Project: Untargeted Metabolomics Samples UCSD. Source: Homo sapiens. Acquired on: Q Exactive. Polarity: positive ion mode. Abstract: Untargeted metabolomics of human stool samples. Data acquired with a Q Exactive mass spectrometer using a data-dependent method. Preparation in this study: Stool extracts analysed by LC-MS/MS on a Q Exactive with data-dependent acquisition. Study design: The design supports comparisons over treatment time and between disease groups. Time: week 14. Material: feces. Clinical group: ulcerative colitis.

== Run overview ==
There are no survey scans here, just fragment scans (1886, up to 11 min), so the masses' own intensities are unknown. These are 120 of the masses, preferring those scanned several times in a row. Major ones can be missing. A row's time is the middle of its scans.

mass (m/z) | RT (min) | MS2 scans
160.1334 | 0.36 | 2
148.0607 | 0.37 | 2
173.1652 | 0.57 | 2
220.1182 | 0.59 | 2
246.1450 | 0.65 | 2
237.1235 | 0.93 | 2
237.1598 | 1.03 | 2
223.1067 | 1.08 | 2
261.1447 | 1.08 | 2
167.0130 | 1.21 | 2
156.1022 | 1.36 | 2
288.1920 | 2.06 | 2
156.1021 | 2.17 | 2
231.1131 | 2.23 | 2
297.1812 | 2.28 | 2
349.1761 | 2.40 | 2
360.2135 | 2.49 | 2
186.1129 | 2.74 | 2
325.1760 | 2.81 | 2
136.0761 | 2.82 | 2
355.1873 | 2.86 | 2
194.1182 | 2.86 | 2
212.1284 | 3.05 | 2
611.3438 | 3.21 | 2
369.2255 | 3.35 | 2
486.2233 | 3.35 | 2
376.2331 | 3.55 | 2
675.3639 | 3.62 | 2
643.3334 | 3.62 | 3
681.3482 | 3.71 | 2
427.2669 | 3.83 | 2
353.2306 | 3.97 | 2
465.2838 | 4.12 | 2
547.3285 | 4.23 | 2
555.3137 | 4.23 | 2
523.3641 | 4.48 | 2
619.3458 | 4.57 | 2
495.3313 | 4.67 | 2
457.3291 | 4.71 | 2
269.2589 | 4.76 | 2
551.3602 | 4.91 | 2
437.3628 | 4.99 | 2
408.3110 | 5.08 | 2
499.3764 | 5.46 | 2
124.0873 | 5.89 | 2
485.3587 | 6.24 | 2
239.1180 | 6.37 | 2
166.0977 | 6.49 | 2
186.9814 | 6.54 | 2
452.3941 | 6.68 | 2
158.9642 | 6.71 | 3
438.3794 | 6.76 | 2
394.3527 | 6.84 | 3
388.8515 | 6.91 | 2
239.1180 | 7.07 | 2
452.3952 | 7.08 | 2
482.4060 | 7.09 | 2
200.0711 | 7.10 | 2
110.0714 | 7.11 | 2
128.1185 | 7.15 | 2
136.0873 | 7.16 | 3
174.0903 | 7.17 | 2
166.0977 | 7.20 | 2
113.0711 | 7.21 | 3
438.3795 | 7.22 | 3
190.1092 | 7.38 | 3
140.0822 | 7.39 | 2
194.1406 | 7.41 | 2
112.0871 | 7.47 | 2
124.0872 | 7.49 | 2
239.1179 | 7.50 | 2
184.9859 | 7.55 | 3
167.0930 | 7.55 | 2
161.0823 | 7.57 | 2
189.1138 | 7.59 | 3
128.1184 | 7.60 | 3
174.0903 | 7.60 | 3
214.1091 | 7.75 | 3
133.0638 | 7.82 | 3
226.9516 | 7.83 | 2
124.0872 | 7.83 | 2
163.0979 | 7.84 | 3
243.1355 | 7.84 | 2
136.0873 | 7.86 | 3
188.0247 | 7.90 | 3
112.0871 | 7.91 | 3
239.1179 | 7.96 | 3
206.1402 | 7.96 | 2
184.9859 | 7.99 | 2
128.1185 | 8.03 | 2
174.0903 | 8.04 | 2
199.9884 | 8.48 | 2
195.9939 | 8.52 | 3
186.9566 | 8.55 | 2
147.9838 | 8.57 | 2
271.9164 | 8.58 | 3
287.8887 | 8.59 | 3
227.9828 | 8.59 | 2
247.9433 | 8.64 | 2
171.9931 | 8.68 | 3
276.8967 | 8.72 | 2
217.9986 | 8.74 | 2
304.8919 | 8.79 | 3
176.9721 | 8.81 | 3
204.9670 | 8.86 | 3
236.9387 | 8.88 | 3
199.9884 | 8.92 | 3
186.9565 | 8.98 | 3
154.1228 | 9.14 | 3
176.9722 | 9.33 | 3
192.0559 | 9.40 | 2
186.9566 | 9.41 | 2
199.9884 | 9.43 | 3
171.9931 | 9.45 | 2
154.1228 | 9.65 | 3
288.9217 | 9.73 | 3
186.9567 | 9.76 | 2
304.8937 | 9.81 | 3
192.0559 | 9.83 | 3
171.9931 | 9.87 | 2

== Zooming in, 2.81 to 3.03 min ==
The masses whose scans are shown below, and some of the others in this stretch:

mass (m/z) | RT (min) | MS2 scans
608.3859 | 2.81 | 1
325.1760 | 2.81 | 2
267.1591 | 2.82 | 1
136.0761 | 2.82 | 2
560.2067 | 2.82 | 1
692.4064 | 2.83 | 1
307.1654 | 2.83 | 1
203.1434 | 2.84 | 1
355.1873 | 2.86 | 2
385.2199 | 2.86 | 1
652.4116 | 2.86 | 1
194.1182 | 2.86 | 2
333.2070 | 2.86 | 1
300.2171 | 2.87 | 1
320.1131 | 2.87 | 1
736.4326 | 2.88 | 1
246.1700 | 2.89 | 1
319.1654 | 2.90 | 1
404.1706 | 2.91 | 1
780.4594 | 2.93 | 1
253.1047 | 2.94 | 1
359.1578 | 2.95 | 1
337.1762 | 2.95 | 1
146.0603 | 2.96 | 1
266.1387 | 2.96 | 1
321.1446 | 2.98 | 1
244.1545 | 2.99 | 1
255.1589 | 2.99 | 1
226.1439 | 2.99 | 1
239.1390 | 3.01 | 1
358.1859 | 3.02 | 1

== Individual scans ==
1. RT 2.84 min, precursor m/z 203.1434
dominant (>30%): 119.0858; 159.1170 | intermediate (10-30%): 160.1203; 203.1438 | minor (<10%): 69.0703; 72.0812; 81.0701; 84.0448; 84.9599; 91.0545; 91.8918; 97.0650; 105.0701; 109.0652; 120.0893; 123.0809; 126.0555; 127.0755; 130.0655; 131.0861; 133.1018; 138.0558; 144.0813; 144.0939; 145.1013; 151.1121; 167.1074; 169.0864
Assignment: The ion is C14H19O+. Estimated probability 0.98.
Annotated peaks: m/z 109.0652 C7H9O+; m/z 119.0858 C9H11+; m/z 159.1170 C12H15+; m/z 203.1438 C14H19O+ precursor

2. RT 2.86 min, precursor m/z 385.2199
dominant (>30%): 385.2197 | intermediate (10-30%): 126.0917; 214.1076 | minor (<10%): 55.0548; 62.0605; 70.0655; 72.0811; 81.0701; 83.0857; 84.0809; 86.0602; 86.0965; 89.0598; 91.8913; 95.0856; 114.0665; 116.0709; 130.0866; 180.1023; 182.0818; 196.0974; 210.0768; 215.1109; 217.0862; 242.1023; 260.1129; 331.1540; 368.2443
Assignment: Fragments with one fitting formula: 130.0866 C6H12NO2+, 126.0917 C7H12NO+, 116.0709 C5H10NO2+, 114.0665 C4H8N3O+, 95.0856 C7H11+, 89.0598 C4H9O2+, 86.0965 C5H12N+, 86.0602 C4H8NO+, 84.0809 C5H10N+, 83.0857 C6H11+, 81.0701 C6H9+, 72.0811 C4H10N+, 70.0655 C4H8N+, 62.0605 C2H8NO+, 55.0548 C4H7+. Often a marker: 89.0598 (polyethylene glycol unit), 86.0965 (leucine or isoleucine immonium), 84.0809 (lysine or pipecolate immonium); isomers are possible. Candidate ion formulas, none certain: C16H29N6O5+ 0.39.

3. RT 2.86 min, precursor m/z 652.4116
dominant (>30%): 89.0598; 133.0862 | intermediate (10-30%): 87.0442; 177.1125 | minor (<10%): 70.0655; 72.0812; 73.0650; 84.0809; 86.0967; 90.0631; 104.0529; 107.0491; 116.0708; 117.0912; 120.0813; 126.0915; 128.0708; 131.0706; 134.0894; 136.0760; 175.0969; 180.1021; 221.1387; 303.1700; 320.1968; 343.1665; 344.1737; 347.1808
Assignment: Likely HO-PEG14-OH, OCCOCCOCCOCCOCCOCCOCCOCCOCCOCCOCCOCCOCCOCCO (C28H58O15, [M+NH4]+). Estimated probability 0.82. Class: Organooxygen compounds.
Structure candidates for C28H58O15 [M+NH4]+, most likely first: HO-PEG14-OH, OCCOCCOCCOCCOCCOCCOCCOCCOCCOCCOCCOCCOCCOCCO 82%; other 18%
Annotated peaks: m/z 87.0442 C4H7O2+; m/z 89.0598 C4H9O2+ (piece *CCOCCO); m/z 133.0862 C6H13O3+ (piece *CCOCCOCCO); m/z 177.1125 C8H17O4+ (piece *CCOCCOCCOCCO); m/z 180.1021 C10H14NO2+

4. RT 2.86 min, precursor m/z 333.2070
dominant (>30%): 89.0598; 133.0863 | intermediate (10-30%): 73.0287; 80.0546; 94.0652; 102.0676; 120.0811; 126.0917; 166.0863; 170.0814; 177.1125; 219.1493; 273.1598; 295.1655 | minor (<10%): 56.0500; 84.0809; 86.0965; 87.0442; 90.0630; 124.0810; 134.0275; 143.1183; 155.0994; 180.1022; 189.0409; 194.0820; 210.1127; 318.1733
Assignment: Fragments with one fitting formula: 143.1183 C7H15N2O+, 133.0863 C6H13O3+, 126.0917 C7H12NO+, 120.0811 C8H10N+, 94.0652 C6H8N+, 89.0598 C4H9O2+, 87.0442 C4H7O2+, 86.0965 C5H12N+, 84.0809 C5H10N+, 73.0287 C3H5O2+, 56.0500 C3H6N+. Often a marker: 133.0863 (polyethylene glycol unit), 89.0598 (polyethylene glycol unit); isomers are possible.

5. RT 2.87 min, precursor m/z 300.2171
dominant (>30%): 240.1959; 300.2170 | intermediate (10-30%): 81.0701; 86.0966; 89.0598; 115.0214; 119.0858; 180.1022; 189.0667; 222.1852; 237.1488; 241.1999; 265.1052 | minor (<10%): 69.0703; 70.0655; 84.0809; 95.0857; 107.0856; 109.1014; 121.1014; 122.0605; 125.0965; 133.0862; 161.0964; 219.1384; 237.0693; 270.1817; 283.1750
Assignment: Best ion formula, uncertain: C16H30NO4+. Estimated probability 0.83.
Annotated peaks: m/z 69.0703 C5H9+; m/z 70.0655 C4H8N+; m/z 81.0701 C6H9+; m/z 84.0809 C5H10N+; m/z 86.0966 C5H12N+; m/z 95.0857 C7H11+; m/z 107.0856 C8H11+; m/z 109.1014 C8H13+; m/z 119.0858 C9H11+; m/z 121.1014 C9H13+; m/z 122.0605 C7H8NO+; m/z 125.0965 C8H13O+; m/z 161.0964 C11H13O+; m/z 219.1384 C14H19O2+; m/z 222.1852 C14H24NO+; m/z 237.1488 C14H21O3+; m/z 240.1959 C14H26NO2+; m/z 300.2170 C16H30NO4+ precursor

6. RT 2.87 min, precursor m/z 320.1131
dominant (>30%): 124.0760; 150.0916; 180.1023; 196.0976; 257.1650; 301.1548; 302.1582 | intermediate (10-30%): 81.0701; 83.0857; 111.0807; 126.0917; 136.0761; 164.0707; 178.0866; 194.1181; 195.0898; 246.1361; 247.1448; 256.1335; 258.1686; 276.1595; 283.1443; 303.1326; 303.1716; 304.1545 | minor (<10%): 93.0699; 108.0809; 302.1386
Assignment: Fragments with one fitting formula: 150.0916 C9H12NO+, 136.0761 C8H10NO+, 126.0917 C7H12NO+, 124.0760 C7H10NO+, 111.0807 C7H11O+, 108.0809 C7H10N+, 93.0699 C7H9+, 83.0857 C6H11+, 81.0701 C6H9+. Often a marker: 136.0761 (tyrosine immonium); isomers are possible.

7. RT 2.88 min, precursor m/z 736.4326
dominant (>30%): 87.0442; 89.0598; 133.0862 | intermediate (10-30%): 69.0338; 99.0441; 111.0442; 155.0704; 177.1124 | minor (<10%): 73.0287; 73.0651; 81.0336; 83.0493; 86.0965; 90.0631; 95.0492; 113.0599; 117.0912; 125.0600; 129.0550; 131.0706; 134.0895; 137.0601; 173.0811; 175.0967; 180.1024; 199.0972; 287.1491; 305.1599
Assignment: Likely formula C32H62O17 ([M+NH4]+, ion C32H66NO17+). Estimated probability 0.88.
Structure candidates for C32H62O17 [M+NH4]+, most likely first: OCCOCCOCCOCCOCCOCCOCCOC1COC2C(OCCOCCOCCOCCOCCOCCO)COC12 (in silico) 12%; other 88%
Annotated peaks: m/z 69.0338 C4H5O+; m/z 83.0493 C5H7O+; m/z 87.0442 C4H7O2+; m/z 89.0598 C4H9O2+; m/z 99.0441 C5H7O2+; m/z 111.0442 C6H7O2+; m/z 125.0600 C7H9O2+; m/z 131.0706 C6H11O3+; m/z 133.0862 C6H13O3+; m/z 137.0601 C8H9O2+; m/z 155.0704 C8H11O3+; m/z 177.1124 C8H17O4+

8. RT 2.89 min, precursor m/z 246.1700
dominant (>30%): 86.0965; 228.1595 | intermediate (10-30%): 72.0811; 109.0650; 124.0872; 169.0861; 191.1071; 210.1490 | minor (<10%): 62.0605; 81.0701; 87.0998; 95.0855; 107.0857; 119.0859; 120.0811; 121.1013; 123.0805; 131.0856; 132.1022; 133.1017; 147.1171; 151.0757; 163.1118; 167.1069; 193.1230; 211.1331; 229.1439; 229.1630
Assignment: The ion is C12H24NO4+. Estimated probability 1.00.
Annotated peaks: m/z 62.0605 C2H8NO+; m/z 72.0811 C4H10N+; m/z 81.0701 C6H9+; m/z 86.0965 C5H12N+; m/z 95.0855 C7H11+; m/z 107.0857 C8H11+; m/z 109.0650 C7H9O+; m/z 119.0859 C9H11+; m/z 120.0811 C8H10N+; m/z 121.1013 C9H13+; m/z 123.0805 C8H11O+; m/z 131.0856 C10H11+; m/z 132.1022 C6H14NO2+; m/z 133.1017 C10H13+; m/z 147.1171 C11H15+; m/z 151.0757 C9H11O2+; m/z 163.1118 C11H15O+; m/z 167.1069 C10H15O2+; m/z 169.0861 C9H13O3+; m/z 193.1230 C12H17O2+; m/z 210.1490 C12H20NO2+; m/z 211.1331 C12H19O3+; m/z 228.1595 C12H22NO3+; m/z 229.1439 C12H21O4+

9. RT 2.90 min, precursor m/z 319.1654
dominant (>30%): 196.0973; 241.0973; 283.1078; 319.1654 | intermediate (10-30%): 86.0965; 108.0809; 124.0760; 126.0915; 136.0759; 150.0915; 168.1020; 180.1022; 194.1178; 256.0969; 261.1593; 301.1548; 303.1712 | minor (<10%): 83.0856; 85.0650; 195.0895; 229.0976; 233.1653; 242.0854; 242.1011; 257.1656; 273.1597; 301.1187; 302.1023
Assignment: Likely formula C17H22N2O4 ([M+H]+, ion C17H23N2O4+). Estimated probability 0.84.
Annotated peaks: m/z 83.0856 C6H11+; m/z 85.0650 C5H9O+; m/z 86.0965 C5H12N+; m/z 108.0809 C7H10N+; m/z 124.0760 C7H10NO+; m/z 126.0915 C7H12NO+; m/z 136.0759 C8H10NO+; m/z 150.0915 C9H12NO+; m/z 168.1020 C9H14NO2+; m/z 180.1022 C10H14NO2+; m/z 194.1178 C11H16NO2+; m/z 196.0973 C10H14NO3+; m/z 229.0976 C13H13N2O2+; m/z 233.1653 C14H21N2O+; m/z 241.0973 C14H13N2O2+; m/z 256.0969 C15H14NO3+; m/z 257.1656 C16H21N2O+; m/z 261.1593 C15H21N2O2+; m/z 273.1597 C16H21N2O2+; m/z 301.1548 C17H21N2O3+; m/z 319.1654 C17H23N2O4+ precursor

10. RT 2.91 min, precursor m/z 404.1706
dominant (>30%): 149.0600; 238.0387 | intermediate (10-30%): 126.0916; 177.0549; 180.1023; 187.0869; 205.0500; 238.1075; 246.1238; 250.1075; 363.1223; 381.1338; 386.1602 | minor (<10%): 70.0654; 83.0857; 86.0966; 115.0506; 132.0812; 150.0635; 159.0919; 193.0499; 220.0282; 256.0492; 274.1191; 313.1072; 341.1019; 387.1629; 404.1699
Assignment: The ion is C21H26NO7+. Estimated probability 0.99.
Annotated peaks: m/z 70.0654 C4H8N+; m/z 83.0857 C6H11+; m/z 86.0966 C5H12N+; m/z 126.0916 C7H12NO+; m/z 132.0812 C9H10N+; m/z 149.0600 C9H9O2+; m/z 177.0549 C10H9O3+; m/z 180.1023 C10H14NO2+; m/z 193.0499 C10H9O4+; m/z 205.0500 C11H9O4+; m/z 238.1075 C12H16NO4+; m/z 250.1075 C13H16NO4+; m/z 313.1072 C18H17O5+; m/z 341.1019 C19H17O6+; m/z 386.1602 C21H24NO6+; m/z 404.1699 C21H26NO7+ precursor

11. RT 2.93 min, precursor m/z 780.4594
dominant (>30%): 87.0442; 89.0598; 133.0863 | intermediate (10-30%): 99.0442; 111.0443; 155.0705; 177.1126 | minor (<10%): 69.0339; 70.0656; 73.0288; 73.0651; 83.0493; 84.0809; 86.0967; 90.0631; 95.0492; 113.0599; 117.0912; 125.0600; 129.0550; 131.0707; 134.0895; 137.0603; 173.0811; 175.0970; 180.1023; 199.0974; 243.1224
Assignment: Fragments with one fitting formula: 155.0705 C8H11O3+, 133.0863 C6H13O3+, 111.0443 C6H7O2+, 99.0442 C5H7O2+, 89.0598 C4H9O2+, 87.0442 C4H7O2+, 73.0288 C3H5O2+, 69.0339 C4H5O+. Often a marker: 133.0863 (polyethylene glycol unit), 89.0598 (polyethylene glycol unit); isomers are possible.

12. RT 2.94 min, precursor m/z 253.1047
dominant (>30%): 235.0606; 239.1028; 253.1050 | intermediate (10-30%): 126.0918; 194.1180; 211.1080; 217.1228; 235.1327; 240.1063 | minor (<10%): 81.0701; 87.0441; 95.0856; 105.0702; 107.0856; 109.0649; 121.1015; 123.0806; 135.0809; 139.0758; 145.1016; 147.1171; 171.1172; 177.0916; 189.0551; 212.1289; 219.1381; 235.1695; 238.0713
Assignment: Best ion formula, uncertain: C11H18NaO5+. The call may need more than this one scan. Some main peaks are unassigned, so the spectrum may be mixed.

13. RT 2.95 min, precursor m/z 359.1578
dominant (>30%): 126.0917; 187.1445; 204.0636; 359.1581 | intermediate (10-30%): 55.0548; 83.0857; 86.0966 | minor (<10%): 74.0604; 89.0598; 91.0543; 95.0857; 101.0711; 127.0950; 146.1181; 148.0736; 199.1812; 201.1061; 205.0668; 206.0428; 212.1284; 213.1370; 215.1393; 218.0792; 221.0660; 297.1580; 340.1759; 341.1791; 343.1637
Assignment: Likely formula C17H24N2O5 ([M+Na]+, ion C17H24N2NaO5+). This scan alone may not settle the call. Estimated probability 0.73.
Annotated peaks: m/z 55.0548 C4H7+; m/z 74.0604 C3H8NO+; m/z 83.0857 C6H11+; m/z 86.0966 C5H12N+; m/z 91.0543 C7H7+; m/z 95.0857 C7H11+; m/z 101.0711 C4H9N2O+; m/z 126.0917 C7H12NO+; m/z 146.1181 C7H16NO2+; m/z 148.0736 C7H11NNaO+; m/z 187.1445 C9H19N2O2+; m/z 204.0636 C9H11NNaO3+; m/z 206.0428 C8H9NNaO4+; m/z 212.1284 C11H18NO3+; m/z 213.1370 C12H18N2Na+; m/z 215.1393 C10H19N2O3+; m/z 218.0792 C10H13NNaO3+; m/z 297.1580 C16H22N2NaO2+; m/z 359.1581 C17H24N2NaO5+ precursor

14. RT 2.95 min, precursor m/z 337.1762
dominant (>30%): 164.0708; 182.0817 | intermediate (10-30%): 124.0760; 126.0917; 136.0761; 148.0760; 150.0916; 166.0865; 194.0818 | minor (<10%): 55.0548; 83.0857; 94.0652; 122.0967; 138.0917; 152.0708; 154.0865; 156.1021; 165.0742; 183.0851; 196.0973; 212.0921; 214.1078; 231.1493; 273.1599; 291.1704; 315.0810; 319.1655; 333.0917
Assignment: Appears at about the same time as scan 13, and the two masses fit one molecule, C17H24N2O5, as [M+Na]+ there and [M+H]+ here. That would make the ion C17H25N2O5+.
Annotated peaks: m/z 55.0548 C4H7+; m/z 83.0857 C6H11+; m/z 94.0652 C6H8N+; m/z 124.0760 C7H10NO+; m/z 126.0917 C7H12NO+; m/z 136.0761 C8H10NO+; m/z 138.0917 C8H12NO+; m/z 148.0760 C9H10NO+; m/z 150.0916 C9H12NO+; m/z 152.0708 C8H10NO2+; m/z 154.0865 C8H12NO2+; m/z 156.1021 C8H14NO2+; m/z 164.0708 C9H10NO2+; m/z 166.0865 C9H12NO2+; m/z 182.0817 C9H12NO3+; m/z 194.0818 C10H12NO3+; m/z 212.0921 C10H14NO4+; m/z 214.1078 C10H16NO4+; m/z 231.1493 C14H19N2O+; m/z 273.1599 C16H21N2O2+; m/z 291.1704 C16H23N2O3+; m/z 319.1655 C17H23N2O4+

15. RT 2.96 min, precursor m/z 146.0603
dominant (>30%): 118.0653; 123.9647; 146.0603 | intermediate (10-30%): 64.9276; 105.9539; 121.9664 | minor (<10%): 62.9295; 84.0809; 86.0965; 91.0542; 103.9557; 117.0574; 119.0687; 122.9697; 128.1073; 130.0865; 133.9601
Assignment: The ion is C9H8NO+.

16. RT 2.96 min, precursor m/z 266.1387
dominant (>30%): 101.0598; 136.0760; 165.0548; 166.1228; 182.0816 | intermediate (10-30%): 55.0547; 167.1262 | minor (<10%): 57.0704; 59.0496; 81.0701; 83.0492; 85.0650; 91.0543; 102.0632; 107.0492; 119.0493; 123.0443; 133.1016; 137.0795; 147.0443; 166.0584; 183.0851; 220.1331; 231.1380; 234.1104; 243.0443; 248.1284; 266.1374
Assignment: The ion is C14H20NO4+. Estimated probability 1.00. Class: Carboxylic acids and derivatives.
Annotated peaks: m/z 55.0547 C4H7+; m/z 57.0704 C4H9+; m/z 59.0496 C3H7O+; m/z 83.0492 C5H7O+; m/z 85.0650 C5H9O+; m/z 101.0598 C5H9O2+; m/z 119.0493 C8H7O+; m/z 123.0443 C7H7O2+; m/z 136.0760 C8H10NO+; m/z 165.0548 C9H9O3+; m/z 166.1228 C10H16NO+; m/z 182.0816 C9H12NO3+; m/z 220.1331 C13H18NO2+; m/z 266.1374 C14H20NO4+ precursor

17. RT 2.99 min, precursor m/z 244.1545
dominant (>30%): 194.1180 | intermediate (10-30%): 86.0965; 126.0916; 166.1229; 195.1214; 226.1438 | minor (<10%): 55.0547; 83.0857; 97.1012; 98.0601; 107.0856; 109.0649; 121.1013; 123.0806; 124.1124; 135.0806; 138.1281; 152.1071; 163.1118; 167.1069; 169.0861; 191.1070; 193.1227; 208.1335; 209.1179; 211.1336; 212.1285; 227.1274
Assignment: The ion is C12H22NO4+. Estimated probability 0.99.
Annotated peaks: m/z 55.0547 C4H7+; m/z 83.0857 C6H11+; m/z 86.0965 C5H12N+; m/z 98.0601 C5H8NO+; m/z 107.0856 C8H11+; m/z 109.0649 C7H9O+; m/z 121.1013 C9H13+; m/z 124.1124 C8H14N+; m/z 126.0916 C7H12NO+; m/z 138.1281 C9H16N+; m/z 152.1071 C9H14NO+; m/z 163.1118 C11H15O+; m/z 166.1229 C10H16NO+; m/z 169.0861 C9H13O3+; m/z 191.1070 C12H15O2+; m/z 194.1180 C11H16NO2+; m/z 208.1335 C12H18NO2+; m/z 212.1285 C11H18NO3+; m/z 226.1438 C12H20NO3+

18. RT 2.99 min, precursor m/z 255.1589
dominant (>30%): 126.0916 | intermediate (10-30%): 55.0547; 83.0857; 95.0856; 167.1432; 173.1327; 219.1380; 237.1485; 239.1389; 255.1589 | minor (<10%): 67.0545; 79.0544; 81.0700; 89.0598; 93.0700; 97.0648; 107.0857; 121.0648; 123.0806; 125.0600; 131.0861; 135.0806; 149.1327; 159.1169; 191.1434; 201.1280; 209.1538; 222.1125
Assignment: Likely formula C14H22O4 ([M+H]+, ion C14H23O4+). Some main peaks are unassigned, so the spectrum may be mixed.

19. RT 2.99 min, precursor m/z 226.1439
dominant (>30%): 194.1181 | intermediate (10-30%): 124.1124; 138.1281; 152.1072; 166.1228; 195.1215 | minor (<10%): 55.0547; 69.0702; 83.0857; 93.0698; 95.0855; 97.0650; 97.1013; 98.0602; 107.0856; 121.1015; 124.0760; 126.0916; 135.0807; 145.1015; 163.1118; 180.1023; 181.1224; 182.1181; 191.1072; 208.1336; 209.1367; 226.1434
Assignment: The ion is C12H20NO3+. Estimated probability 0.99.
Annotated peaks: m/z 55.0547 C4H7+; m/z 97.1013 C7H13+; m/z 98.0602 C5H8NO+; m/z 124.1124 C8H14N+; m/z 126.0916 C7H12NO+; m/z 138.1281 C9H16N+; m/z 152.1072 C9H14NO+; m/z 163.1118 C11H15O+; m/z 166.1228 C10H16NO+; m/z 194.1181 C11H16NO2+; m/z 208.1336 C12H18NO2+; m/z 226.1434 C12H20NO3+ precursor

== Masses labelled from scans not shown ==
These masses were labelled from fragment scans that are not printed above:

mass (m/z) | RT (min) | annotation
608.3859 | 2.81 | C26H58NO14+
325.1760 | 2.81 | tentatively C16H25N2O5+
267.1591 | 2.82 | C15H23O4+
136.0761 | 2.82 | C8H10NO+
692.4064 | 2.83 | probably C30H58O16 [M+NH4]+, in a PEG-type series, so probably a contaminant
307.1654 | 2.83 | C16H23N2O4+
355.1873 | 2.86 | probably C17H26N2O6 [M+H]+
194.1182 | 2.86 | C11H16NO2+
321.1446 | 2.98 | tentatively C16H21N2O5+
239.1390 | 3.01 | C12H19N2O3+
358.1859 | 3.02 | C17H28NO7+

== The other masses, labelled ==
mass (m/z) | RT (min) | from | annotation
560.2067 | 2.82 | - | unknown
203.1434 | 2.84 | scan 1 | C14H19O+
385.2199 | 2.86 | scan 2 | unknown
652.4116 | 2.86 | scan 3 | likely HO-PEG14-OH, C28H58O15 [M+NH4]+, usually a lab contaminant
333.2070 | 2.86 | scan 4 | unknown
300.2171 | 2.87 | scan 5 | tentatively C16H30NO4+
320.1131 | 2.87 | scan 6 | unknown
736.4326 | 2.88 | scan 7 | probably C32H62O17 [M+NH4]+, in a PEG-type series, so probably a contaminant
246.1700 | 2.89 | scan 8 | C12H24NO4+
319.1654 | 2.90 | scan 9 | probably C17H22N2O4 [M+H]+
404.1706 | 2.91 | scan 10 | C21H26NO7+
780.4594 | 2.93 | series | likely an ethoxylated polymer, in a series with steps of C2H4O
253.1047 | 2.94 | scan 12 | tentatively C11H18NaO5+ (the spectrum may be mixed)
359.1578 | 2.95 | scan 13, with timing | probably [M+Na]+ of the molecule that gives 337.1762 (C17H24N2O5)
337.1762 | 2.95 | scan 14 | probably C17H24N2O5 [M+H]+
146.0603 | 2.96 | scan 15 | probably C9H8NO+
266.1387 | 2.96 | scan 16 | C14H20NO4+
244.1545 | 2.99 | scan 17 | C12H22NO4+
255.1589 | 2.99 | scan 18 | probably C14H22O4 [M+H]+ (the spectrum may be mixed)
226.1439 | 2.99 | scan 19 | C12H20NO3+

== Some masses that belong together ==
- At 2.95 min, 2 masses probably come from one molecule, C17H24N2O5: 337.1762 [M+H]+ and 359.1578 [M+Na]+.